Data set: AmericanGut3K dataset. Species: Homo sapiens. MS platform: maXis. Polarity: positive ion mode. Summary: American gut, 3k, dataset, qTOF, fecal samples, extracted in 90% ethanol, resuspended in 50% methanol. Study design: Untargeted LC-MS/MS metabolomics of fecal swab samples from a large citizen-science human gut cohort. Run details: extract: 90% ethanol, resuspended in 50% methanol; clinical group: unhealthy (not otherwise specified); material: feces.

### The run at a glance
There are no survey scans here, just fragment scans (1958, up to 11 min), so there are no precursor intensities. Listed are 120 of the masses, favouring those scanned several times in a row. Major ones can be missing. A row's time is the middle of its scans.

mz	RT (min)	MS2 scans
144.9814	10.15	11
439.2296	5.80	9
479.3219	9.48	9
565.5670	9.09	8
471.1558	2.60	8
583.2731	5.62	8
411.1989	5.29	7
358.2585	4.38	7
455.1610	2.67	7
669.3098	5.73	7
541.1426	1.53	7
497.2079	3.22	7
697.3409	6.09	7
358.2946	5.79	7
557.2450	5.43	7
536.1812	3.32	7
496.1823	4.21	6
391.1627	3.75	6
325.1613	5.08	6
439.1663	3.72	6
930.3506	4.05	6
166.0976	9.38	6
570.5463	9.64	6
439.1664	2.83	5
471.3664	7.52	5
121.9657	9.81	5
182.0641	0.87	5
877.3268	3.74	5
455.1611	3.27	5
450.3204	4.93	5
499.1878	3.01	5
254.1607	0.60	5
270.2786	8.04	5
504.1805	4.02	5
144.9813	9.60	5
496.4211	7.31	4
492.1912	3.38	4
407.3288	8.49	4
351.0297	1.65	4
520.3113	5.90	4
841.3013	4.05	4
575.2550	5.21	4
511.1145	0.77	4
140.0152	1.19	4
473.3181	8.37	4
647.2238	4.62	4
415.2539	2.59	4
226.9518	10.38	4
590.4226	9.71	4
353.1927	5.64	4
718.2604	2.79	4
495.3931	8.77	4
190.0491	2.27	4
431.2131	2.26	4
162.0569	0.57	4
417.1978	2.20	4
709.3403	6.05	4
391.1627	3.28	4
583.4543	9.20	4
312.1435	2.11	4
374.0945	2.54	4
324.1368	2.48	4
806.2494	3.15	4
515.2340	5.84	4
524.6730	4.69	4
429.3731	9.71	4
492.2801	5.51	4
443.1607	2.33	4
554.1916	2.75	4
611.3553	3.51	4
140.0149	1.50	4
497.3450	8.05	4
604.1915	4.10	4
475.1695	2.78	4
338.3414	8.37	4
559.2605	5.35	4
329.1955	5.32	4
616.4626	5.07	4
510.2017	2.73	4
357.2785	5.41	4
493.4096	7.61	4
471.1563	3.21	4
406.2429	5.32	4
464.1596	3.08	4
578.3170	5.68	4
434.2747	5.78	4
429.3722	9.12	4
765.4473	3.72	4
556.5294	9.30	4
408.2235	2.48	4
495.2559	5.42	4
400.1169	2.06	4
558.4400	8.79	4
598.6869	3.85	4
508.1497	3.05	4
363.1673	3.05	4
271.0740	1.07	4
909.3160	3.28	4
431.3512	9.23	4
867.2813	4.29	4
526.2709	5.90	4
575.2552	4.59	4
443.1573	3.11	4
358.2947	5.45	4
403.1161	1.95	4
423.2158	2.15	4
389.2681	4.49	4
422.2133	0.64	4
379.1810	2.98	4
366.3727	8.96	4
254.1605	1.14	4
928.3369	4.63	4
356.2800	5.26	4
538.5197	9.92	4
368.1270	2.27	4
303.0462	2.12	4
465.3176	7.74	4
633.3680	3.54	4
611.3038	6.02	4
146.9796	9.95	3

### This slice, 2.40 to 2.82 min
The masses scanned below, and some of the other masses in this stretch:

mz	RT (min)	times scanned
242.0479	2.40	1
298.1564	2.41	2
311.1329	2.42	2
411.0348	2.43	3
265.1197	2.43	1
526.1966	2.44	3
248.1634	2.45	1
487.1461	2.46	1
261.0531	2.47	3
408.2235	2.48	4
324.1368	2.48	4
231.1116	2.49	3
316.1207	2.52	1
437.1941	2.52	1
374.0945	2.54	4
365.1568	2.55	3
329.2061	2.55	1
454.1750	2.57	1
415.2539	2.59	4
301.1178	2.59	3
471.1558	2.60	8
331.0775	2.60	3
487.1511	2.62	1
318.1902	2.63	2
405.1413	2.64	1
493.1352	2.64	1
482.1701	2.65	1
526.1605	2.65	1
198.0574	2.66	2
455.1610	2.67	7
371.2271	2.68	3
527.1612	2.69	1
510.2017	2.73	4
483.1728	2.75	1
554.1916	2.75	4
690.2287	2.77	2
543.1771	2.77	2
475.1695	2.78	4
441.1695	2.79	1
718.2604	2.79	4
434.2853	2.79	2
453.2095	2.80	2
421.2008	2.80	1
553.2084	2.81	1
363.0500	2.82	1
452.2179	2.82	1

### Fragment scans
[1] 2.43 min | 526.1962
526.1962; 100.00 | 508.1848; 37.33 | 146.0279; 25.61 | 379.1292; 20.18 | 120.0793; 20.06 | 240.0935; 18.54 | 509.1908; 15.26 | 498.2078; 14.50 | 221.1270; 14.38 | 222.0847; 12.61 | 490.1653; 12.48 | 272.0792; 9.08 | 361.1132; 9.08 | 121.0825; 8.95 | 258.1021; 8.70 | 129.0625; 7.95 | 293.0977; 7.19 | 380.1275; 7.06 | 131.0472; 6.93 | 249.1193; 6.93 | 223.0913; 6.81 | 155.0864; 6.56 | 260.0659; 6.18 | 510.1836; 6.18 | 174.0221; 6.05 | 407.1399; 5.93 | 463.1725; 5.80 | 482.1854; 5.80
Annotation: Formula C24H25F2N9OS ([M+H]+), rings plus double bonds: 16. No structure assigned.
Annotated peaks:
- 526.1962: C24H26F2N9OS+ (precursor)
- 508.1848: C24H24F2N9S+
- 490.1653: C24H23FN8OS+•
- 482.1854: C22H25FN9OS+
- 155.0864: C9H12FO+

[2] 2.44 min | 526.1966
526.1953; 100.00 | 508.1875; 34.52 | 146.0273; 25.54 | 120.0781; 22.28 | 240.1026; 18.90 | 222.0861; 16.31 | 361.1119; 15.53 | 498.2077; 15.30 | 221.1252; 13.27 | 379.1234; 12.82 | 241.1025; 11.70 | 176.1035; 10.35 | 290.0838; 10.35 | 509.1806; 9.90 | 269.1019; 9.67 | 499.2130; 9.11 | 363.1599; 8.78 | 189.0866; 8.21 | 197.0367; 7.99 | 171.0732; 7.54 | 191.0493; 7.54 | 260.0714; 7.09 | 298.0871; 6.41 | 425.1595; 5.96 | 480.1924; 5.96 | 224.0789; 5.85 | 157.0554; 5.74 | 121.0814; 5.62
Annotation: Neutral losses: H2O to 508.1875, CH2O2 to 480.1924.

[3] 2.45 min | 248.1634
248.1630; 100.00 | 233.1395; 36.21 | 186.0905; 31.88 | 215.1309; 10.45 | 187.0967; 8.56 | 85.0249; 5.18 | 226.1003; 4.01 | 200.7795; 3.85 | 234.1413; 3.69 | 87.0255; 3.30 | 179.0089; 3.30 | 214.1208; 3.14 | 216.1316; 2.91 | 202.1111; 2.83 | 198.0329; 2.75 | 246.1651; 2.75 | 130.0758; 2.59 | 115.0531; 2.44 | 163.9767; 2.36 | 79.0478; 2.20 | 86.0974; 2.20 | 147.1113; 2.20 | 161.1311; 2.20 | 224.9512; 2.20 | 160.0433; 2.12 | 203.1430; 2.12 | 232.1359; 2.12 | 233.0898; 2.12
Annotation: Tentative composition C15H22NO2+.
Annotated peaks:
- 248.1630: C15H22NO2+ (precursor)
- 233.1395: C14H19NO2+•
- 215.1309: C14H17NO+•
- 203.1430: C14H19O+
- 186.0905: C12H12NO+
- 115.0531: C9H7+

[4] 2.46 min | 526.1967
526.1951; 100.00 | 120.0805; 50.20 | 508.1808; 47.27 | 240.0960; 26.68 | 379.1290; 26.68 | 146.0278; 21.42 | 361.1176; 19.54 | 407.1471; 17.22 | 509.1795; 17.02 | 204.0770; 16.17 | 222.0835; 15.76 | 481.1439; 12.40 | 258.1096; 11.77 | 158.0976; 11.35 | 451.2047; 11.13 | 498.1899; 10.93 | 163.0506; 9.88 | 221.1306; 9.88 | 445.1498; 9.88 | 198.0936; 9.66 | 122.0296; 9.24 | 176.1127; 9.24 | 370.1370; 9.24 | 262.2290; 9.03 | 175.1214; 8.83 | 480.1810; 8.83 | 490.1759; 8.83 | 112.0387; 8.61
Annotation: Tentative composition C30H28N3O6+.
Annotated peaks:
- 526.1951: C30H28N3O6+ (precursor)
- 490.1759: C30H24N3O4+
- 445.1498: C26H23NO6+•
- 407.1471: C24H23O6+
- 379.1290: C21H19N2O5+
- 370.1370: C19H20N3O5+
- 361.1176: C21H17N2O4+
- 240.0960: C10H14N3O4+
- 221.1306: C17H17+
- 204.0770: C10H10N3O2+
- 163.0506: C8H7N2O2+
- 120.0805: C8H10N+
- 112.0387: C5H6NO2+
Ranked candidates for C30H27N3O6 [M+H]+:
- 0.10 CC(=O)Nc1ccc(CCOc2ccc(Oc3ccc(CC(=O)Nc4ccccc4C(=O)O)cn3)cc2)cc1
- 0.04 Cc1c2c(nc3ccc(OC(=O)C(N)Cc4ccccc4)cc13)-c1cc3c(c(=O)n1C2)COC(=O)CC3(C)O
- 0.86 not listed

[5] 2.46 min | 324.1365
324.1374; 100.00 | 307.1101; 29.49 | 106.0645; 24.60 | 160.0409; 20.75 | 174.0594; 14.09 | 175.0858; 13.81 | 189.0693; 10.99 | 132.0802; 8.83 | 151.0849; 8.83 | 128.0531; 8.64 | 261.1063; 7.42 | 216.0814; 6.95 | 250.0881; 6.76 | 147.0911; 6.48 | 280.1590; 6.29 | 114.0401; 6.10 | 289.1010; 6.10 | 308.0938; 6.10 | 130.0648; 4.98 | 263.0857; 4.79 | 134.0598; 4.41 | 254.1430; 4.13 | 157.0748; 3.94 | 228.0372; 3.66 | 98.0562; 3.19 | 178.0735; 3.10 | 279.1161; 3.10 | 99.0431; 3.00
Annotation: Tentatively CC1(C)SC(CNC(=O)C(N)c2ccccc2)NC1C(=O)O (C15H21N3O3S, [M+H]+). Class: Carboxylic acids and derivatives.
Annotated peaks:
- 324.1374: C15H22N3O3S+ (precursor)
- 307.1101: C15H19N2O3S+
- 289.1010: C15H17N2O2S+
- 279.1161: C14H19N2O2S+
- 263.0857: C13H15N2O2S+
- 261.1063: C14H17N2OS+
- 254.1430: C13H22N2OS+•
- 250.0881: C13H16NO2S+
- 189.0693: C7H13N2O2S+
- 178.0735: C9H10N2O2+•
- 175.0858: C10H11N2O+
- 157.0748: C10H9N2+
- 147.0911: C9H11N2+
- 134.0598: C8H8NO+
- 132.0802: C9H10N+
- 130.0648: C9H8N+
- 128.0531: C6H10NS+
- 106.0645: C7H8N+
- 99.0431: C5H7O2+
Ranked candidates for C15H21N3O3S [M+H]+:
- 0.67 CC1(C)SC(CNC(=O)C(N)c2ccccc2)NC1C(=O)O
- 0.33 not listed

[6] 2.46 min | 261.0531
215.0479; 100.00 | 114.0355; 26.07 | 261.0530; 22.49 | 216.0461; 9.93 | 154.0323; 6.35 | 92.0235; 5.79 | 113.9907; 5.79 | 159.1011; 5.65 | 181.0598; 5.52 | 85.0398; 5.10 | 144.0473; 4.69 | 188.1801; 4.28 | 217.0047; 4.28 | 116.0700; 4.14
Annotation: Ion C9H13N2O5S+, likely [M+H]+ of C9H12N2O5S; structure open. A better scan would help confirm this.
Annotated peaks:
- 261.0530: C9H13N2O5S+ (precursor)
- 215.0479: C8H11N2O3S+
- 181.0598: C8H9N2O3+
- 154.0323: C7H8NOS+
- 144.0473: C6H10NOS+
- 116.0700: C5H10NO2+
- 85.0398: C3H5N2O+
Ranked candidates for C9H12N2O5S [M+H]+:
- 0.27 CC1(C)SC2C(C(=O)O)NC(=O)N2C1C(=O)O
- 0.73 not listed

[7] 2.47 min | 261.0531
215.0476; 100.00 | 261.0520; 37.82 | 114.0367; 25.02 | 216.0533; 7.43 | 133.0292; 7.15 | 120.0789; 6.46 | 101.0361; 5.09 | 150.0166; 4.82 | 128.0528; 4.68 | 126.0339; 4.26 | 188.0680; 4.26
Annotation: Tentative composition C9H13N2O5S+.
Annotated peaks:
- 261.0520: C9H13N2O5S+ (precursor)
- 215.0476: C8H11N2O3S+
- 128.0528: C6H10NS+
- 114.0367: C5H8NS+

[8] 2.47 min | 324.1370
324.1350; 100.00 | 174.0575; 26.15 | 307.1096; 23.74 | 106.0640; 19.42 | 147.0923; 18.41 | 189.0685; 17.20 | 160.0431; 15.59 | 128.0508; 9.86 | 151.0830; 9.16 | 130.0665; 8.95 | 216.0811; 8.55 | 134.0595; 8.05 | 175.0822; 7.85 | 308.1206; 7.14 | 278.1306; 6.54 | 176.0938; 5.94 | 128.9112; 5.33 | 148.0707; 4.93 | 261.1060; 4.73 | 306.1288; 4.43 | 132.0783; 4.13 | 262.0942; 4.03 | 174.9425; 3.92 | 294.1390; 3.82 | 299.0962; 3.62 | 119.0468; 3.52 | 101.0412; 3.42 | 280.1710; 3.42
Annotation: Tentatively CC1(C)SC(CNC(=O)C(N)c2ccccc2)NC1C(=O)O (C15H21N3O3S, [M+H]+).
Annotated peaks:
- 324.1350: C15H22N3O3S+ (precursor)
- 307.1096: C15H19N2O3S+
- 278.1306: C14H20N3OS+
- 261.1060: C14H17N2OS+
- 189.0685: C7H13N2O2S+
- 176.0938: C10H12N2O+•
- 174.0575: C7H12NO2S+
- 160.0431: C6H10NO2S+
- 148.0707: C4H10N3O3+
- 147.0923: C9H11N2+
- 134.0595: C8H8NO+
- 119.0468: C6H5N3+•
- 106.0640: C7H8N+
- 101.0412: C5H9S+
Ranked candidates for C15H21N3O3S [M+H]+:
- 0.66 CC1(C)SC(CNC(=O)C(N)c2ccccc2)NC1C(=O)O
- 0.34 not listed

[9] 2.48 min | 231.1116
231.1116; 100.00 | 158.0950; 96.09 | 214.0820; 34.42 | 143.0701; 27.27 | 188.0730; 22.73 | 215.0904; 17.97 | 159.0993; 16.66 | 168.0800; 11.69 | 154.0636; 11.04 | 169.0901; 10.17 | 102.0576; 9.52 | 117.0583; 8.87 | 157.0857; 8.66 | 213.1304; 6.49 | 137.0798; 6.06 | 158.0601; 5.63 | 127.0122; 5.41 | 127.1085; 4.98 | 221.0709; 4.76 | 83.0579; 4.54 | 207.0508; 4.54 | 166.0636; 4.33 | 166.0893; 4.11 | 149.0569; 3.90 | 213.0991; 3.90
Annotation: Ion formula C13H15N2O2+; adduct and structure open. A better scan would help confirm this.

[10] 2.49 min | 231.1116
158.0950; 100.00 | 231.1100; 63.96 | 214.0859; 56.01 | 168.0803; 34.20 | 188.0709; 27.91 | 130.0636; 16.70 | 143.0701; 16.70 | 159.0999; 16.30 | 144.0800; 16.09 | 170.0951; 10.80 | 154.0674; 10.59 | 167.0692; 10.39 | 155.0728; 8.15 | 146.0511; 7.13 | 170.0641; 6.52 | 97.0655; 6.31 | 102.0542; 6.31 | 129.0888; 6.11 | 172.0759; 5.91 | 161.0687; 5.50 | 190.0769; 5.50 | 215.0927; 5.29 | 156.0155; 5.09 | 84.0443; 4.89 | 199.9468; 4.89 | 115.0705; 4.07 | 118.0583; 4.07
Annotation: Low-mass fragments fit 144.0800 C10H10N+, 102.0542 C4H8NO2+, 97.0655 C6H9O+.

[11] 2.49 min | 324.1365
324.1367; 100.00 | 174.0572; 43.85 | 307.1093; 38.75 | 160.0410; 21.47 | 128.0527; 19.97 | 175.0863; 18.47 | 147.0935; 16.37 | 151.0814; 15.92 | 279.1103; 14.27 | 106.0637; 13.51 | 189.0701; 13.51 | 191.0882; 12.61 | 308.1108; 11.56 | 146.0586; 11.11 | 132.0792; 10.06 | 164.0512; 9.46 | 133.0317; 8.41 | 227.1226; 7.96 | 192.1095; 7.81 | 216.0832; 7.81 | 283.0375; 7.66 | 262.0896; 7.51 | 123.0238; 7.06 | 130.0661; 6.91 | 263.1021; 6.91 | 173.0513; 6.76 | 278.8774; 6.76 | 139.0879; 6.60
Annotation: Ion formula C15H22N3O3S+; adduct and structure open. A better scan would help confirm this.

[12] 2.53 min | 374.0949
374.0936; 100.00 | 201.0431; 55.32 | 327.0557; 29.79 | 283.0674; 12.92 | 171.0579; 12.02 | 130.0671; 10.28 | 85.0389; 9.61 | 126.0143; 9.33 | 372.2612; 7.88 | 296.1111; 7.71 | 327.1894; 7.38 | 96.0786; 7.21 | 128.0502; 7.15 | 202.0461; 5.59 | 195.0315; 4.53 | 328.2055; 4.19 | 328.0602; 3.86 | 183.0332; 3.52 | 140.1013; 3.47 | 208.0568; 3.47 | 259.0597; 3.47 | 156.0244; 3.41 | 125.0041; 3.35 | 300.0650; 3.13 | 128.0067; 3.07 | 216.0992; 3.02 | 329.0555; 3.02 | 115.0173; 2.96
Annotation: Low-mass fragments fit 128.0502 C9H6N+, 85.0389 C3H5N2O+.

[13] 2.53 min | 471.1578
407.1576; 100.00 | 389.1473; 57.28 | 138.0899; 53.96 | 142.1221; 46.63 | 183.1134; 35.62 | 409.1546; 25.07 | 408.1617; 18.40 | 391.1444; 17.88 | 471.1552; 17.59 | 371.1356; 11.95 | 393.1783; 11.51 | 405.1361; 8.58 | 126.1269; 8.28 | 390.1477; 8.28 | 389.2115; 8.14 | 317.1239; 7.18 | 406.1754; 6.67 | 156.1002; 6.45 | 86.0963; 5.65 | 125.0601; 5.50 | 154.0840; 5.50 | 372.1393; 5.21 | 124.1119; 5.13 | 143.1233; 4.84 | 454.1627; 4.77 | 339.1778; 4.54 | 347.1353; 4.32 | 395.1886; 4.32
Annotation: Low-mass fragments fit 126.1269 C8H16N+, 125.0601 C7H9O2+, 124.1119 C8H14N+, 86.0963 C5H12N+.

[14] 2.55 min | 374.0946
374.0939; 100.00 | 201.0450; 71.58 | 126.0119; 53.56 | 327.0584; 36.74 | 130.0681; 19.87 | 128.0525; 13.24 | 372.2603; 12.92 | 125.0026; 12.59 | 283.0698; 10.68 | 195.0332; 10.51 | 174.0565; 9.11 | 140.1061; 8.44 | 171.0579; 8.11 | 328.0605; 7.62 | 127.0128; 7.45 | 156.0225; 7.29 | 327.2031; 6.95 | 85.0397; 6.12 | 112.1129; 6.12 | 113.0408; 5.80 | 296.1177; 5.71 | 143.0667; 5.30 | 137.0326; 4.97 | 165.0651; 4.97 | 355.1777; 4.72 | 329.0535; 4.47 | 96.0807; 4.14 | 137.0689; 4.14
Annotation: Low-mass fragments fit 96.0807 C6H10N+, 85.0397 C3H5N2O+.

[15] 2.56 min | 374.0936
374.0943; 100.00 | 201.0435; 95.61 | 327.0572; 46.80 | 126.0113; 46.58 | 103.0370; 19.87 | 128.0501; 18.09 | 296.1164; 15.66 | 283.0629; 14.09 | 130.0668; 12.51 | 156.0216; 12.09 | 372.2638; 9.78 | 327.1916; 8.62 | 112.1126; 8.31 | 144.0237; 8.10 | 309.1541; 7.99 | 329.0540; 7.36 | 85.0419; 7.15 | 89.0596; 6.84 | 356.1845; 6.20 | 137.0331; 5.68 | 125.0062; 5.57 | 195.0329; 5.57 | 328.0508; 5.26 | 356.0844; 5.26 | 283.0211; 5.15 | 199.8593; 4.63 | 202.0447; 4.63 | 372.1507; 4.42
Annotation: Low-mass fragments fit 128.0501 C9H6N+, 112.1126 C7H14N+, 89.0596 C4H9O2+.

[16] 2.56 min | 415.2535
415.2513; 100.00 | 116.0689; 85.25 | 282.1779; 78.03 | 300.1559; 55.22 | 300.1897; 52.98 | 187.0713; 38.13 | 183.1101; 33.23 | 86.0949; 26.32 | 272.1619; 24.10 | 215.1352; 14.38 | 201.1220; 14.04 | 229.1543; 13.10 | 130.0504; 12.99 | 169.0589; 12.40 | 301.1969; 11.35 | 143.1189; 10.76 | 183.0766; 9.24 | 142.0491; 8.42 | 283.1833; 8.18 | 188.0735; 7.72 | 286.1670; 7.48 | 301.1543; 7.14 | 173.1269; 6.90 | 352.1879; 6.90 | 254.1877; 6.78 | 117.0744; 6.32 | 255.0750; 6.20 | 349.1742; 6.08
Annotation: Ion C19H35N4O6+, likely [M+H]+ of C19H34N4O6; structure open. Class: Polypeptides.
Annotated peaks:
- 415.2513: C19H35N4O6+ (precursor)
- 301.1543: C17H21N2O3+
- 300.1897: C14H26N3O4+
- 229.1543: C11H21N2O3+
- 201.1220: C9H17N2O3+
- 187.0713: C7H11N2O4+
- 183.0766: C8H11N2O3+
- 142.0491: C6H8NO3+
- 130.0504: C5H8NO3+

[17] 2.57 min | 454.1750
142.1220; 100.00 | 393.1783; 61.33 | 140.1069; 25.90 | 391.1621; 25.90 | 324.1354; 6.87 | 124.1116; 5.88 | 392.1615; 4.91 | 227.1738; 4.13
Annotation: Ion C19H28N5O6S+, likely [M+H]+ of C19H27N5O6S; structure open. A better scan would help confirm this.
Annotated peaks:
- 393.1783: C18H25N4O6+
- 142.1220: C8H16NO+
- 140.1069: C8H14NO+
- 124.1116: C8H14N+

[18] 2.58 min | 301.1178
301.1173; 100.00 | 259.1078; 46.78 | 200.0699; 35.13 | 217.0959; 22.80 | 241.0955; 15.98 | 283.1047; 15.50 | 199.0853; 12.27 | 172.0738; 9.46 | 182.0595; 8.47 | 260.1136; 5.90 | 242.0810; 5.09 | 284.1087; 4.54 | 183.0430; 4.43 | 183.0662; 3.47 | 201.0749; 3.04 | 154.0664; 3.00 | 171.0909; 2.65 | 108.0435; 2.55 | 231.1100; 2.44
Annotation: Ion formula C16H17N2O4+; adduct and structure open.
Annotated peaks:
- 301.1173: C16H17N2O4+ (precursor)
- 259.1078: C14H15N2O3+
- 242.0810: C14H12NO3+
- 241.0955: C14H13N2O2+
- 217.0959: C12H13N2O2+
- 200.0699: C12H10NO2+
- 199.0853: C12H11N2O+
- 183.0430: C12H7O2+
- 182.0595: C12H8NO+
- 171.0909: C11H11N2+
- 108.0435: C6H6NO+

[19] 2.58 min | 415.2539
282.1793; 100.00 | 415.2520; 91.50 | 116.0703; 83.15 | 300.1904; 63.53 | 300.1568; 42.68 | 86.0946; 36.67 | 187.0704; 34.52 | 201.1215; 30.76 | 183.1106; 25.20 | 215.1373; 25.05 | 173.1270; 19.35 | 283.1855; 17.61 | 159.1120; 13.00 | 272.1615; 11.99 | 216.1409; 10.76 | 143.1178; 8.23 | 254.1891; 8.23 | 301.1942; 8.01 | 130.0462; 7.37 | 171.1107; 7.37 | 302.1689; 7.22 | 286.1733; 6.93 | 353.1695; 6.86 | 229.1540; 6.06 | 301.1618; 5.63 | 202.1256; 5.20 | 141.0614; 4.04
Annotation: Ion C19H35N4O6+, likely [M+H]+ of C19H34N4O6; structure open. Class: Polypeptides.
Annotated peaks:
- 415.2520: C19H35N4O6+ (precursor)
- 302.1689: C13H24N3O5+
- 300.1904: C14H26N3O4+
- 282.1793: C14H24N3O3+
- 254.1891: C18H24N+
- 229.1540: C11H21N2O3+
- 215.1373: C10H19N2O3+
- 187.0704: C7H11N2O4+
- 173.1270: C8H17N2O2+
- 159.1120: C7H15N2O2+
- 143.1178: C7H15N2O+
- 116.0703: C5H10NO2+

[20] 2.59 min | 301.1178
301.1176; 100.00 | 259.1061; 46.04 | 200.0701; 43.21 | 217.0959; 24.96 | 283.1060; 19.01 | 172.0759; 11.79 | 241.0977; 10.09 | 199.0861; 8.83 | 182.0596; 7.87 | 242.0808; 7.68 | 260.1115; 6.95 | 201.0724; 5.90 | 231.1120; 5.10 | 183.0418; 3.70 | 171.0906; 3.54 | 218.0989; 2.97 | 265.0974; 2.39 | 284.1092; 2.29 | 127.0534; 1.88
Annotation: Ion formula C16H17N2O4+; adduct and structure open.
Annotated peaks:
- 301.1176: C16H17N2O4+ (precursor)
- 283.1060: C16H15N2O3+
- 265.0974: C16H13N2O2+
- 259.1061: C14H15N2O3+
- 242.0808: C14H12NO3+
- 241.0977: C14H13N2O2+
- 231.1120: C13H15N2O2+
- 217.0959: C12H13N2O2+
- 200.0701: C12H10NO2+
- 199.0861: C12H11N2O+
- 182.0596: C12H8NO+
- 172.0759: C11H10NO+
- 171.0906: C11H11N2+
- 127.0534: C10H7+

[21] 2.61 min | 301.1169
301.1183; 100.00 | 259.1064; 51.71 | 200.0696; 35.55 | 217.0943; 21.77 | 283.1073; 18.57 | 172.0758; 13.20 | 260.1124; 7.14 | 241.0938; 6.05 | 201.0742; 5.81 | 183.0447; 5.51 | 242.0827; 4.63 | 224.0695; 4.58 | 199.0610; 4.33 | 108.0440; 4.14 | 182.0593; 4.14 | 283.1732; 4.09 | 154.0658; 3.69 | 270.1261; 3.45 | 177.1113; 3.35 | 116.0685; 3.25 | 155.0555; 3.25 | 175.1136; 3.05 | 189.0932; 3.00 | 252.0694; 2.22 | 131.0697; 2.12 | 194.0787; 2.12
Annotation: Ion C16H17N2O4+, likely [M+H]+ of C16H16N2O4; structure open.
Annotated peaks:
- 301.1183: C16H17N2O4+ (precursor)
- 283.1073: C16H15N2O3+
- 259.1064: C14H15N2O3+
- 224.0695: C14H10NO2+
- 200.0696: C12H10NO2+
- 183.0447: C12H7O2+
- 182.0593: C12H8NO+
- 172.0758: C11H10NO+
- 154.0658: C11H8N+
- 131.0697: C6H11O3+
- 108.0440: C6H6NO+
Ranked candidates for C16H16N2O4 [M+H]+:
- 0.50 CC(=O)Nc1ccc(O)c(-c2cc(NC(C)=O)ccc2O)c1
- 0.10 CC(=O)Nc1cc(-c2ccc(O)c(NC(C)=O)c2)ccc1O
- 0.04 CC(=O)c1ccc(O)c(-c2cc(C(C)=O)c(N)c(N)c2O)c1
- 0.36 not listed

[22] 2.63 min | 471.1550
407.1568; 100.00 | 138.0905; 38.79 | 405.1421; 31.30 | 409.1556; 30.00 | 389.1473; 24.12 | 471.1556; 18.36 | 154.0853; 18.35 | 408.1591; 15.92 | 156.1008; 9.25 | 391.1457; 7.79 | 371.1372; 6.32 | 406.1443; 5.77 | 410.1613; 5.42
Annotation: Ranked ion formulas (unconfirmed): C27H23N2O6+, score 0.12.

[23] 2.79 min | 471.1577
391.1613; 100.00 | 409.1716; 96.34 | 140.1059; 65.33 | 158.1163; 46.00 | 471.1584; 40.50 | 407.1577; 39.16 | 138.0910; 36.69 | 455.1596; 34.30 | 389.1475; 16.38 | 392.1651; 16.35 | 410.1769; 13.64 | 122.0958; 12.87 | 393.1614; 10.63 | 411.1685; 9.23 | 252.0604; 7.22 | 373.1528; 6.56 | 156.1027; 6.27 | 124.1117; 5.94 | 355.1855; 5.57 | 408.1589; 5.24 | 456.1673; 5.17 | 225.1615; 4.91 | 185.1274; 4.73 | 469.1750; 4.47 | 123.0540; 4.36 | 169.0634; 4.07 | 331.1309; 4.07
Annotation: Low-mass fragments fit 124.1117 C8H14N+, 122.0958 C8H12N+. Ranked ion formulas (unconfirmed): C24H27N2O6S+, score 0.12.

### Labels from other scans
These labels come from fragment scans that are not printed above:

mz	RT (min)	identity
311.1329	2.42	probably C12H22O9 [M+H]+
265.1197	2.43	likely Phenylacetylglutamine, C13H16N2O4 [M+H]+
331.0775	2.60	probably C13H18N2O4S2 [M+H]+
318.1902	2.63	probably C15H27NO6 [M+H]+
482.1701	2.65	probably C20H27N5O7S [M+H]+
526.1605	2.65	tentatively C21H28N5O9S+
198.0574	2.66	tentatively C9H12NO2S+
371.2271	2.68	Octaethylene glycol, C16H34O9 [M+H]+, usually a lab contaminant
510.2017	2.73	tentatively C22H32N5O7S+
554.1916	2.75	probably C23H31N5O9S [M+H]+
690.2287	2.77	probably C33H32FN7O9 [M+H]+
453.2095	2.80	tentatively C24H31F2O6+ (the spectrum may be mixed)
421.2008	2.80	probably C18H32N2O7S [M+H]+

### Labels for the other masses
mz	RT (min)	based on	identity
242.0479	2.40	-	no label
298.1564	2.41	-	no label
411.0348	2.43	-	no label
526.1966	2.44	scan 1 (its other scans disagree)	probably C24H25F2N9OS [M+H]+
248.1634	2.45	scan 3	tentatively C15H22NO2+
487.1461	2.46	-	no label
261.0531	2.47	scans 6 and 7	probably C9H12N2O5S [M+H]+
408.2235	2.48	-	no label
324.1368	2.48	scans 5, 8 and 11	tentatively CC1(C)SC(CNC(=O)C(N)c2ccccc2)NC1C(=O)O, C15H21N3O3S [M+H]+
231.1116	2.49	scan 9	probably C13H15N2O2+
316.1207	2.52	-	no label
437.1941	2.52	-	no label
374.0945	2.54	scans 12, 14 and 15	no label
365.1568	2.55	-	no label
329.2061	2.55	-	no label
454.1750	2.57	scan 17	probably C19H27N5O6S [M+H]+
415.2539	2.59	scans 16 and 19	probably C19H34N4O6 [M+H]+
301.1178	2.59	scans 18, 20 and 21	probably C16H16N2O4 [M+H]+
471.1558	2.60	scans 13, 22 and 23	no label
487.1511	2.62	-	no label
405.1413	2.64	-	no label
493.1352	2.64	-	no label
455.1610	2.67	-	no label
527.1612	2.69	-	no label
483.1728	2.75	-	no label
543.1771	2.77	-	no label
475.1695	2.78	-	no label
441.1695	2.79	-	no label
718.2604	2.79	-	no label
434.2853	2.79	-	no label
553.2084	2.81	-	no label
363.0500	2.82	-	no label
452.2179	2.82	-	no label